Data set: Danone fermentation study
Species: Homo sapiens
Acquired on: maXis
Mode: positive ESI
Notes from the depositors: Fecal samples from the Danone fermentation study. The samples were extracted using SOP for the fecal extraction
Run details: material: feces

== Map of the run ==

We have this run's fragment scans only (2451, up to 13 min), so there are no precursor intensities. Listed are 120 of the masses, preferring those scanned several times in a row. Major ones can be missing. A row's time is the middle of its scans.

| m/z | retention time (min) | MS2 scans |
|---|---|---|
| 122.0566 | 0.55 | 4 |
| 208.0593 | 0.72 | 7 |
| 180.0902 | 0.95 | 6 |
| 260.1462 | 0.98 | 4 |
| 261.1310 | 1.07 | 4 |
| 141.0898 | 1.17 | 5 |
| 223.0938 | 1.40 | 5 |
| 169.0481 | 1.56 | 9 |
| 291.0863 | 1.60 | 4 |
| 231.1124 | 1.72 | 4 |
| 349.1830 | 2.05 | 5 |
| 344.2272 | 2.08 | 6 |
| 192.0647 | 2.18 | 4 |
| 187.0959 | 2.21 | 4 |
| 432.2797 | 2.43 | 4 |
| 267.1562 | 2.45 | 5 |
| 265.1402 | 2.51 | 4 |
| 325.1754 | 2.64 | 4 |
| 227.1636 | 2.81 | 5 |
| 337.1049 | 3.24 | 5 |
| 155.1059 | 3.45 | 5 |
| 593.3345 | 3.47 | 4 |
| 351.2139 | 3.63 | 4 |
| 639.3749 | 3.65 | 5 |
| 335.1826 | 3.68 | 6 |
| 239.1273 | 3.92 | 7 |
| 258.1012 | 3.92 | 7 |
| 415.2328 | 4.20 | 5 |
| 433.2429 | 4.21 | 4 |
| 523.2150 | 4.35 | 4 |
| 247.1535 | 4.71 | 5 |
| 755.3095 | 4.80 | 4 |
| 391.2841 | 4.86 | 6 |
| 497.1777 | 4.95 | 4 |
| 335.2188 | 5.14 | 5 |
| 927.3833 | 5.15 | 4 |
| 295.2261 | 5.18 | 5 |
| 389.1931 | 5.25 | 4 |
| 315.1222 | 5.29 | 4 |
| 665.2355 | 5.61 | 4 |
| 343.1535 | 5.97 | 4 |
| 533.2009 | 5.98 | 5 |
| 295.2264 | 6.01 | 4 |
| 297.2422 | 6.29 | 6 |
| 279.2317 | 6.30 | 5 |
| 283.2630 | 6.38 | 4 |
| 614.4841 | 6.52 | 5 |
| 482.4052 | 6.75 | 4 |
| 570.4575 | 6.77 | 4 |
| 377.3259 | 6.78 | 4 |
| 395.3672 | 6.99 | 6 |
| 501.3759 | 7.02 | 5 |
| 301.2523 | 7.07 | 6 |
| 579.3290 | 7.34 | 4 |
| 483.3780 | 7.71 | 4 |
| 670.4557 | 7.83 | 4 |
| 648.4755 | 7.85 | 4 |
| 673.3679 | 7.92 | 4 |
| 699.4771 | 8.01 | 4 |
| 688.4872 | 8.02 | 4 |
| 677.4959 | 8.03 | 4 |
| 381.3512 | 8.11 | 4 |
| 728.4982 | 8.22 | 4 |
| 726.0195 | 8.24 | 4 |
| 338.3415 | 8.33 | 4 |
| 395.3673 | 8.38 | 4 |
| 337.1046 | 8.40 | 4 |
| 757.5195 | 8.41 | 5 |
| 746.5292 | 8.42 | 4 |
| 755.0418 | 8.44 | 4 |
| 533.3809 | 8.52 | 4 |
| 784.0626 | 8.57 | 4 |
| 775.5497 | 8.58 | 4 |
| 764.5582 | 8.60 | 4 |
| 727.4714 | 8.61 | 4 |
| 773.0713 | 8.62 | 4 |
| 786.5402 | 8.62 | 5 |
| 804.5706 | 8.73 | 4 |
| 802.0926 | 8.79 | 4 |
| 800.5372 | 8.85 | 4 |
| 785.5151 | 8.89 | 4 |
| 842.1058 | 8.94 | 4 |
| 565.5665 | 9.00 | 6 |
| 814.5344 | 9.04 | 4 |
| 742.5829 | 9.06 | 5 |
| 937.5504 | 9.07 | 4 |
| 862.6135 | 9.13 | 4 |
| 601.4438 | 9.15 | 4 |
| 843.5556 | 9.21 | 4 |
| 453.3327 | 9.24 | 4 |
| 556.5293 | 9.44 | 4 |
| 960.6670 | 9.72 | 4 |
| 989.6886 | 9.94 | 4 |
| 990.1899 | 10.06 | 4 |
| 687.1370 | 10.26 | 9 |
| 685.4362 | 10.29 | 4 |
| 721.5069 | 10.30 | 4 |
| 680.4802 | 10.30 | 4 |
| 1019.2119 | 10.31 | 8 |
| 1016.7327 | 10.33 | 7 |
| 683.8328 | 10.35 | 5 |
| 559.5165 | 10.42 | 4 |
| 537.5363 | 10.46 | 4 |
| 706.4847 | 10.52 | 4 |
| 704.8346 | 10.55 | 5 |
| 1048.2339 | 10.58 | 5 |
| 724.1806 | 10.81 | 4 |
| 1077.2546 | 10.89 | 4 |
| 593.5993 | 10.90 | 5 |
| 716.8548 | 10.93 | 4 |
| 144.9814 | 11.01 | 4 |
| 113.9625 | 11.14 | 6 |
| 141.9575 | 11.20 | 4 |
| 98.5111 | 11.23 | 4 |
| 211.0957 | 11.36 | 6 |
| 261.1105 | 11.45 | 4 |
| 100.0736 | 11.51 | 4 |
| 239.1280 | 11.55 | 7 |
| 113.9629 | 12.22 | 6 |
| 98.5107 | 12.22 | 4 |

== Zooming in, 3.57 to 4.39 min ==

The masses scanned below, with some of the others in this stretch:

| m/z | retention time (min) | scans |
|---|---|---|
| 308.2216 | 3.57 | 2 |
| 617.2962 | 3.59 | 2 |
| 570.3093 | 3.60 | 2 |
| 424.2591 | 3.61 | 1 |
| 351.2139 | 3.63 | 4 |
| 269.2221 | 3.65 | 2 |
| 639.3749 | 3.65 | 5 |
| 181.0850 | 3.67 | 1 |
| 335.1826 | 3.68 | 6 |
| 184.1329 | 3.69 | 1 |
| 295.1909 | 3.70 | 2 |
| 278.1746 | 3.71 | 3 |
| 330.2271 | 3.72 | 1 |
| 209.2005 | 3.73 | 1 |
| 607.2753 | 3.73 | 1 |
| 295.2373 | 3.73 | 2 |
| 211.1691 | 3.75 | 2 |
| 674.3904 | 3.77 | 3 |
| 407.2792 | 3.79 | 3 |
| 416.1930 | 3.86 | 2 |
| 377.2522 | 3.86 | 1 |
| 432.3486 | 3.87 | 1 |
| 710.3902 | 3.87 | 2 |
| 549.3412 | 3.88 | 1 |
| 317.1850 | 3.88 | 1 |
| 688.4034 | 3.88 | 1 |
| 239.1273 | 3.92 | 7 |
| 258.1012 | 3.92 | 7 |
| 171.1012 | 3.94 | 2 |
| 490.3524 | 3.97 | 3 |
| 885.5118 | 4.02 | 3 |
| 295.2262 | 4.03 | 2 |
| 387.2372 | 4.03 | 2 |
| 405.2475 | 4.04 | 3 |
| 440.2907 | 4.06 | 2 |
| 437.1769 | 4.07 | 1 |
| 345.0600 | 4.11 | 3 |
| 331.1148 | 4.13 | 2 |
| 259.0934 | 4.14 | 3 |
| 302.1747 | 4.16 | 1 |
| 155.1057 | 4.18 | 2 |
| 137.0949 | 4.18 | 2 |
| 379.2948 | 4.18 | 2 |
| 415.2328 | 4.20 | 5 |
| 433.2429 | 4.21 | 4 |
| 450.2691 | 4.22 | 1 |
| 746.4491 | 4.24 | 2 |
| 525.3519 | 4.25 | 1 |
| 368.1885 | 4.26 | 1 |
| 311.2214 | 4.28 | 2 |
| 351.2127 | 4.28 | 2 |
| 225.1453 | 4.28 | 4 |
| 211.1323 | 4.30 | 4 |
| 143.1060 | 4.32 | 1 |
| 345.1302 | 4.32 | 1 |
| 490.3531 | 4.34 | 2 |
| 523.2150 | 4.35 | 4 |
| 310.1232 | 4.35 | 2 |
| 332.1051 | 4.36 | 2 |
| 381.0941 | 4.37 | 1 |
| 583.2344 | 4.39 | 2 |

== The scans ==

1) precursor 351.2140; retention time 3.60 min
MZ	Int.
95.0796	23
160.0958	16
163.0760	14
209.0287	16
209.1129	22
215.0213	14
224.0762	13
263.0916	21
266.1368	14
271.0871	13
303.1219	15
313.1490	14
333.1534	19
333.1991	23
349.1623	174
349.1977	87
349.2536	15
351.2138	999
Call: Tentative composition C20H31O5+. This scan alone may not settle the call.

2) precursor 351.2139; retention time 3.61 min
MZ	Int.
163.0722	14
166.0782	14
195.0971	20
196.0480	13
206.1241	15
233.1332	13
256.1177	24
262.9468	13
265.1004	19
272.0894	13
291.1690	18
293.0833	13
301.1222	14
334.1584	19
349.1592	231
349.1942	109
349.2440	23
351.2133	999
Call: Tentative composition C20H31O5+. This scan alone may not settle the call.

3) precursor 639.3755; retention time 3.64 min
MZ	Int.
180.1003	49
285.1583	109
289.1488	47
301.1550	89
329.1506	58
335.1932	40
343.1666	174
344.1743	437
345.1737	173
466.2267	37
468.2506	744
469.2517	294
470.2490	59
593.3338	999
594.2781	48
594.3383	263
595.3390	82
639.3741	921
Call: Likely formula C35H50N4O7 ([M+H]+, ion C35H51N4O7+).

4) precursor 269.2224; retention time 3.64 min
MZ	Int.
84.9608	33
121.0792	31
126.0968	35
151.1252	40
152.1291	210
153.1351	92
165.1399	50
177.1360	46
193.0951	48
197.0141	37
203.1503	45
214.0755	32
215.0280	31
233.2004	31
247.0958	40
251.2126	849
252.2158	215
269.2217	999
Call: Tentative composition C15H29N2O2+. This scan alone may not settle the call.

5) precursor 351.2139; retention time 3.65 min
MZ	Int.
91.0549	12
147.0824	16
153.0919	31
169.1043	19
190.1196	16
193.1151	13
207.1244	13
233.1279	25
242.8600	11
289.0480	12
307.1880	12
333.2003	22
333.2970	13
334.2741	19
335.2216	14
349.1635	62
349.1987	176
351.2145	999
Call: Tentative composition C20H31O5+. This scan alone may not settle the call.

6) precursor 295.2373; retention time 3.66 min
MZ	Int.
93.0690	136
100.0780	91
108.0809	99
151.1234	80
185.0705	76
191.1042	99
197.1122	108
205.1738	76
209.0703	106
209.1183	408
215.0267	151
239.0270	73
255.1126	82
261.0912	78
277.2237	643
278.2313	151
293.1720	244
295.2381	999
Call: Low-mass fragments fit 93.0690 C7H9+. No confident formula. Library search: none.

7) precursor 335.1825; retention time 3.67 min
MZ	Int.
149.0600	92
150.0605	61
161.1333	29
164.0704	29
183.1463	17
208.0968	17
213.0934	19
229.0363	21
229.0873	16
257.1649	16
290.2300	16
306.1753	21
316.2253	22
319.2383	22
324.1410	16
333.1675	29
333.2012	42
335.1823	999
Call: Tentative composition C17H28NaO5+. This ion alone may not settle the call.

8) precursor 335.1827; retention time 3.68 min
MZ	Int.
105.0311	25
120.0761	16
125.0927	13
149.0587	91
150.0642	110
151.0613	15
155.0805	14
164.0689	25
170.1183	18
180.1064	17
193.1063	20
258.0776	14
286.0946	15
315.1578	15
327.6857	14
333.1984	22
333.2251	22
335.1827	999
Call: Low-mass fragments fit 155.0805 C7H11N2O2+. No confident formula. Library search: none.

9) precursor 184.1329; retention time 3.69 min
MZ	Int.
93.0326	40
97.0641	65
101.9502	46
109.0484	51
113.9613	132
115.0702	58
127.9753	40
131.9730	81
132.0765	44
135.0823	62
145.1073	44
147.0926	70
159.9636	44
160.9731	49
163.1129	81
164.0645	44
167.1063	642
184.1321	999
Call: Ion formula C10H18NO2+; adduct and structure open.
Fragment ions:
  93.0326: C6H5O+
  97.0641: C6H9O+ (C4H9NO lost)
  167.1063: C10H15O2+ (NH3 lost)
  184.1321: C10H18NO2+ (precursor)

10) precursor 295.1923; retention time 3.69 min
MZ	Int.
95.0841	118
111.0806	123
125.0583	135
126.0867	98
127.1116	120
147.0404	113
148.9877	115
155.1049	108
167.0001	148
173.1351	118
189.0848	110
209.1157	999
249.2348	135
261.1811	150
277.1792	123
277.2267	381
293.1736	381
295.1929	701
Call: Mass differences fit H2O to 277.1792. Low-mass fragments fit 95.0841 C7H11+. No confident formula. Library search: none.

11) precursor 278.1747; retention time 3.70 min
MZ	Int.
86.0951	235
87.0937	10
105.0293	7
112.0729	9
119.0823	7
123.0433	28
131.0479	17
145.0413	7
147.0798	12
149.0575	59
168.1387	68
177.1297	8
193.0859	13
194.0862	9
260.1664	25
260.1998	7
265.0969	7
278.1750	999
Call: Ranked ion formulas (unconfirmed): C16H24NO3+, score 0.82. The first would be C16H23NO3 as [M+H]+. Assuming C16H24NO3+: assigned ions: 147.0798 C10H11O+, 131.0479 C9H7O+, 123.0433 C7H7O2+, 86.0951 C5H12N+. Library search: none.

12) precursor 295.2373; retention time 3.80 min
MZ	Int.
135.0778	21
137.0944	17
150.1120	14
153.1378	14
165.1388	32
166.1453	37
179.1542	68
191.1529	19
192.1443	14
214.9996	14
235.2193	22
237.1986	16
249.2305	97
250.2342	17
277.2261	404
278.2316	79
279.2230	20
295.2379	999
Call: Mass differences fit H2O to 277.2261, CH2O2 to 249.2305. Ranked ion formulas (unconfirmed): C17H31N2O2+, score 0.87. The first would be C17H30N2O2 as [M+H]+. Assuming C17H31N2O2+: fragment formulas: 277.2261 C17H29N2O+, 249.2305 C16H29N2+, 191.1529 C12H19N2+, 137.0944 C9H13O+. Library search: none.

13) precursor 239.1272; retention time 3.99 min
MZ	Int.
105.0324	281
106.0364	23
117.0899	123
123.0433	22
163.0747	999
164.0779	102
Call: Likely formula C13H18O4 ([M+H]+, ion C13H19O4+).
Fragment ions:
  105.0324: C7H5O+
  117.0899: C6H13O2+
  163.0747: C10H11O2+ (C3H8O2 lost)

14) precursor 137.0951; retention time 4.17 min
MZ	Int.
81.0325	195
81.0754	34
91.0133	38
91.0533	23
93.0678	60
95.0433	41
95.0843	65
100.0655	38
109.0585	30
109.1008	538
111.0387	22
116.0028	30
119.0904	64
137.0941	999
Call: Ion formula C9H13O+; adduct and structure open.
Fragment ions:
  81.0325: C5H5O+ (C4H8 lost)
  91.0533: C7H7+ (C2H6O lost)
  95.0843: C7H11+ (C2H2O lost)
  109.1008: C8H13+ (CO lost)
  137.0941: C9H13O+ (precursor)

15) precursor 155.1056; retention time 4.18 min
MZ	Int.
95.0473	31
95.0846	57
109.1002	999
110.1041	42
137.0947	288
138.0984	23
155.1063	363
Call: Likely formula C9H14O2 ([M+H]+, ion C9H15O2+).
Fragment ions:
  95.0846: C7H11+ (C2H4O2 lost)
  109.1002: C8H13+ (CH2O2 lost)
  137.0947: C9H13O+ (H2O lost)
  155.1063: C9H15O2+ (precursor)
Possible structures for C9H14O2 [M+H]+ (probability):
  2-nonen-4-olide, CCCCCC1C=CC(=O)O1 (0.43)
  2-butan-2-yl-2,3-dihydropyran-6-one, CCC(C)C1CC=CC(=O)O1 (0.05)
  2-butyl-3-methyl-2H-furan-5-one, CCCCC1OC(=O)C=C1C (0.03)
  other (0.49)

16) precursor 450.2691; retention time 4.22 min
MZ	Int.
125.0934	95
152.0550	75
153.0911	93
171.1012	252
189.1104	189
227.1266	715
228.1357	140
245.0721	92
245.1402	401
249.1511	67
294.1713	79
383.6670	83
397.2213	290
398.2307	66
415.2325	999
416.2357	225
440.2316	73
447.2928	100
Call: Ion formula C21H40NO9+; adduct and structure open. Class: Glycerolipids. This scan alone may not settle the call.
Fragment ions:
  152.0550: C4H10NO5+
  171.1012: C9H15O3+
  189.1104: C9H17O4+
  227.1266: C12H19O4+
  228.1357: C15H18NO+
  245.1402: C15H19NO2+•

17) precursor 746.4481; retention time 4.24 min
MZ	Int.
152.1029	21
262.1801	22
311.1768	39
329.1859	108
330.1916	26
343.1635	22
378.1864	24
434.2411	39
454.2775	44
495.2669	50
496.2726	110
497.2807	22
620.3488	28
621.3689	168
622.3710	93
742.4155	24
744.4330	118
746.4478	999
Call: No confident formula. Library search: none.

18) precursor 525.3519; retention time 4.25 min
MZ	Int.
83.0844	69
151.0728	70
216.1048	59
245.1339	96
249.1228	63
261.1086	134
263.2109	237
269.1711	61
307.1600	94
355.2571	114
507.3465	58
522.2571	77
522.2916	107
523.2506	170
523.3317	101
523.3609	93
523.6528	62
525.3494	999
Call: Low-mass fragments fit 83.0844 C6H11+. No confident formula. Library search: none.

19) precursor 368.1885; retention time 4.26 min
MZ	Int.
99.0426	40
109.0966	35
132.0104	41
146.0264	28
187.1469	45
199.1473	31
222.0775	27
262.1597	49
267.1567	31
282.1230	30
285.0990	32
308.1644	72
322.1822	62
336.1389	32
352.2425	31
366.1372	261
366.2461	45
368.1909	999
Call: Mass differences fit CH2O2 to 322.1822, C2H4O2 to 308.1644. No confident formula. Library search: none.

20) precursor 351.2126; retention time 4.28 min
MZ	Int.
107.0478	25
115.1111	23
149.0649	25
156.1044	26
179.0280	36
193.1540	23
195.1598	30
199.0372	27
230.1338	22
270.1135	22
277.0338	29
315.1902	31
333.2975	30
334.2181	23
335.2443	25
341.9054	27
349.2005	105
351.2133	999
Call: Tentative composition C18H32NaO5+. This ion alone may not settle the call.

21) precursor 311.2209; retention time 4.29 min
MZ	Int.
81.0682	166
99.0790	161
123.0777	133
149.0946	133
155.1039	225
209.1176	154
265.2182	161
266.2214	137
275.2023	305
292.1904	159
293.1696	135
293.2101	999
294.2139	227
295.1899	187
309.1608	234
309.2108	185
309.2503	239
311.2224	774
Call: No confident formula. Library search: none.

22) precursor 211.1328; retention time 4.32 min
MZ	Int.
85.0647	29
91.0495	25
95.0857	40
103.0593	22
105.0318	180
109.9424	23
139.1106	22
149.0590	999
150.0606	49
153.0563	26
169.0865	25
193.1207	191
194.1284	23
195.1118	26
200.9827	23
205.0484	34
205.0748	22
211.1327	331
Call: Likely formula C12H18O3 ([M+H]+, ion C12H19O3+). This scan alone may not settle the call.
Fragment ions:
  95.0857: C7H11+
  105.0318: C7H5O+
  149.0590: C9H9O2+
  193.1207: C12H17O2+ (H2O lost)
  211.1327: C12H19O3+ (precursor)

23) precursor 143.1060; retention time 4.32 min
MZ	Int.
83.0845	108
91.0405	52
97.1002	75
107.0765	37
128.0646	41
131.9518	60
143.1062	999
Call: Likely formula C8H14O2 ([M+H]+, ion C8H15O2+).

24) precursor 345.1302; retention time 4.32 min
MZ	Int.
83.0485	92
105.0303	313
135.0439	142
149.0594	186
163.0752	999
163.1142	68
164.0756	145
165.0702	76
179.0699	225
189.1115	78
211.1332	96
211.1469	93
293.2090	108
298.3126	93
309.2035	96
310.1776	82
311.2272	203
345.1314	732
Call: Low-mass fragments fit 83.0485 C5H7O+. No confident formula. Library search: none.

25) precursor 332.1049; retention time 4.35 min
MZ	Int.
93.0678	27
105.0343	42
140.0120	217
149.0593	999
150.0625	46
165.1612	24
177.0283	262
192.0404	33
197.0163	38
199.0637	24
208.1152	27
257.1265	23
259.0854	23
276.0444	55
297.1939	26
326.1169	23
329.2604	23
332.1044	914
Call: Ranked ion formulas (unconfirmed): C16H18N3O3S+, score 0.16. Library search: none.

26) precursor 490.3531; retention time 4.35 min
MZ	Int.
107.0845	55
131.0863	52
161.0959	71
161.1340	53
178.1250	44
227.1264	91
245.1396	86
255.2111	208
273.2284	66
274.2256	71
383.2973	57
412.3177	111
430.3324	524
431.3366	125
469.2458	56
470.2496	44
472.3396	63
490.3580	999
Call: Mass differences fit H2O to 472.3396. Low-mass fragments fit 107.0845 C8H11+. No confident formula. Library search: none.

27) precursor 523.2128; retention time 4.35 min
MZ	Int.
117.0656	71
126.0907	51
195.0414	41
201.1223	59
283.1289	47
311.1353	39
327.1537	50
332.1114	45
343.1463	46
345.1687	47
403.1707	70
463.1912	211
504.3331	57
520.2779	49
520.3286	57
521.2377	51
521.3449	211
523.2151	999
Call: Mass differences fit C6H12O6 to 343.1463. Low-mass fragments fit 126.0907 C7H12NO+. No confident formula. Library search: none.

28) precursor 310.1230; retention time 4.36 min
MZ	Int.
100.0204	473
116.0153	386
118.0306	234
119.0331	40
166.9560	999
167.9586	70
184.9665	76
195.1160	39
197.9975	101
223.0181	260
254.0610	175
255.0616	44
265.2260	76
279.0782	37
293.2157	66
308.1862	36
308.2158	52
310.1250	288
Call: Likely formula C12H24NO4PS ([M+H]+, ion C12H25NO4PS+).
Fragment ions:
  100.0204: C4H6NS+
  116.0153: C4H6NOS+
  118.0306: C4H8NOS+
  166.9560: C3H4O4PS+
  197.9975: C4H9NO4PS+
  223.0181: C7H12O4PS+ (C5H13N lost)
  310.1250: C12H25NO4PS+ (precursor)

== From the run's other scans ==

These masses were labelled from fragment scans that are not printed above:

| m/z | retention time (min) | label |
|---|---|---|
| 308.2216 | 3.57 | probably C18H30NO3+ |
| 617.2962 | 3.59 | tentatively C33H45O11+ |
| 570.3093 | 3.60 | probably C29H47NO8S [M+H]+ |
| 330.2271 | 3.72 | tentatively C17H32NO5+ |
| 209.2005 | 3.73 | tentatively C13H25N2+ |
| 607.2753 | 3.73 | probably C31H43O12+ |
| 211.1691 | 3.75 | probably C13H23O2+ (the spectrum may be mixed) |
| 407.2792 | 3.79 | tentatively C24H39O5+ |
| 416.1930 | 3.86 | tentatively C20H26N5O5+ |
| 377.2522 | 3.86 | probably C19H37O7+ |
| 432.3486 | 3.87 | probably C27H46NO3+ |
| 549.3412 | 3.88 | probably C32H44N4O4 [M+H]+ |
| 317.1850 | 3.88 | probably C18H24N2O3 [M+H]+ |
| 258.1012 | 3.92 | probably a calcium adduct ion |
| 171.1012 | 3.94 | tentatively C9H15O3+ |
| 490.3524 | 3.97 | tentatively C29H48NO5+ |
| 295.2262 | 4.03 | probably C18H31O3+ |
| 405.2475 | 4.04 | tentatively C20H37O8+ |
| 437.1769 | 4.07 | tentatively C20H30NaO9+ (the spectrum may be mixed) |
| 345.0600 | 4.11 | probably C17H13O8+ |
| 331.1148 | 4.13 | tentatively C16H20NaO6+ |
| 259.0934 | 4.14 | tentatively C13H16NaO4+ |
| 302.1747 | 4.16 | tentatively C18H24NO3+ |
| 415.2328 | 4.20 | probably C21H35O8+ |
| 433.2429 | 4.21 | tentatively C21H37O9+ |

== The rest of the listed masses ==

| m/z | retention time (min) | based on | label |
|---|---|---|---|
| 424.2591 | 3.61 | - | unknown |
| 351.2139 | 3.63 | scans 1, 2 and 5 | tentatively C20H31O5+ |
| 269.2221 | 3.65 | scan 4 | tentatively C15H29N2O2+ |
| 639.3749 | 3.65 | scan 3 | probably C35H50N4O7 [M+H]+ |
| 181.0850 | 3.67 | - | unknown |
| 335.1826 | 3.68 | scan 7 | tentatively C17H28NaO5+ |
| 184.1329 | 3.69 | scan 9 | C10H18NO2+ |
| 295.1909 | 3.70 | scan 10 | unknown |
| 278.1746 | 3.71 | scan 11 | unknown |
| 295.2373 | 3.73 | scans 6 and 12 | unknown |
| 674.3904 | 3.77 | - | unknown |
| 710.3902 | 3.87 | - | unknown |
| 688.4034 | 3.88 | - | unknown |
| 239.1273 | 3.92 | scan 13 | probably C13H18O4 [M+H]+ |
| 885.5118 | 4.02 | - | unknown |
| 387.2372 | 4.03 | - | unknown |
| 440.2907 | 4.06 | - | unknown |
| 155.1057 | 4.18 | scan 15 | probably C9H14O2 [M+H]+ |
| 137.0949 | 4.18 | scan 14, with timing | probably [M+H-H2O]+ of the molecule that gives 155.1057 (C9H14O2) |
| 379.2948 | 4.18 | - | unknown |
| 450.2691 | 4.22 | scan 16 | probably C21H40NO9+ |
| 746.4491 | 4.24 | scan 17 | unknown |
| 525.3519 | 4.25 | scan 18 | unknown |
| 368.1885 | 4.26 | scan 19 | unknown |
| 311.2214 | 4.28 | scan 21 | unknown |
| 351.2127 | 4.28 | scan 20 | tentatively C18H32NaO5+ |
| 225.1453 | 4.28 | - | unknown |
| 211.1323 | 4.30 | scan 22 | probably C12H18O3 [M+H]+ |
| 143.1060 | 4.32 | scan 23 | probably C8H14O2 [M+H]+ |
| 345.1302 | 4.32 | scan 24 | unknown |
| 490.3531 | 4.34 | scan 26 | unknown |
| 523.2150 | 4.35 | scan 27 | unknown |
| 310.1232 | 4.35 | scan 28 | probably C12H24NO4PS [M+H]+ |
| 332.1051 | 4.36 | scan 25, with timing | probably [M+Na]+ of the molecule that gives 310.1232 (C12H24NO4PS) |
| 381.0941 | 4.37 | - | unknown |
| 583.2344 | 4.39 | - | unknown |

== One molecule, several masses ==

- At 4.18 min, 2 masses probably come from one molecule, C9H14O2: 155.1057 [M+H]+ and 137.0949 [M+H-H2O]+.
- At 4.35 min, 2 masses probably come from one molecule, C12H24NO4PS: 310.1232 [M+H]+ and 332.1051 [M+Na]+.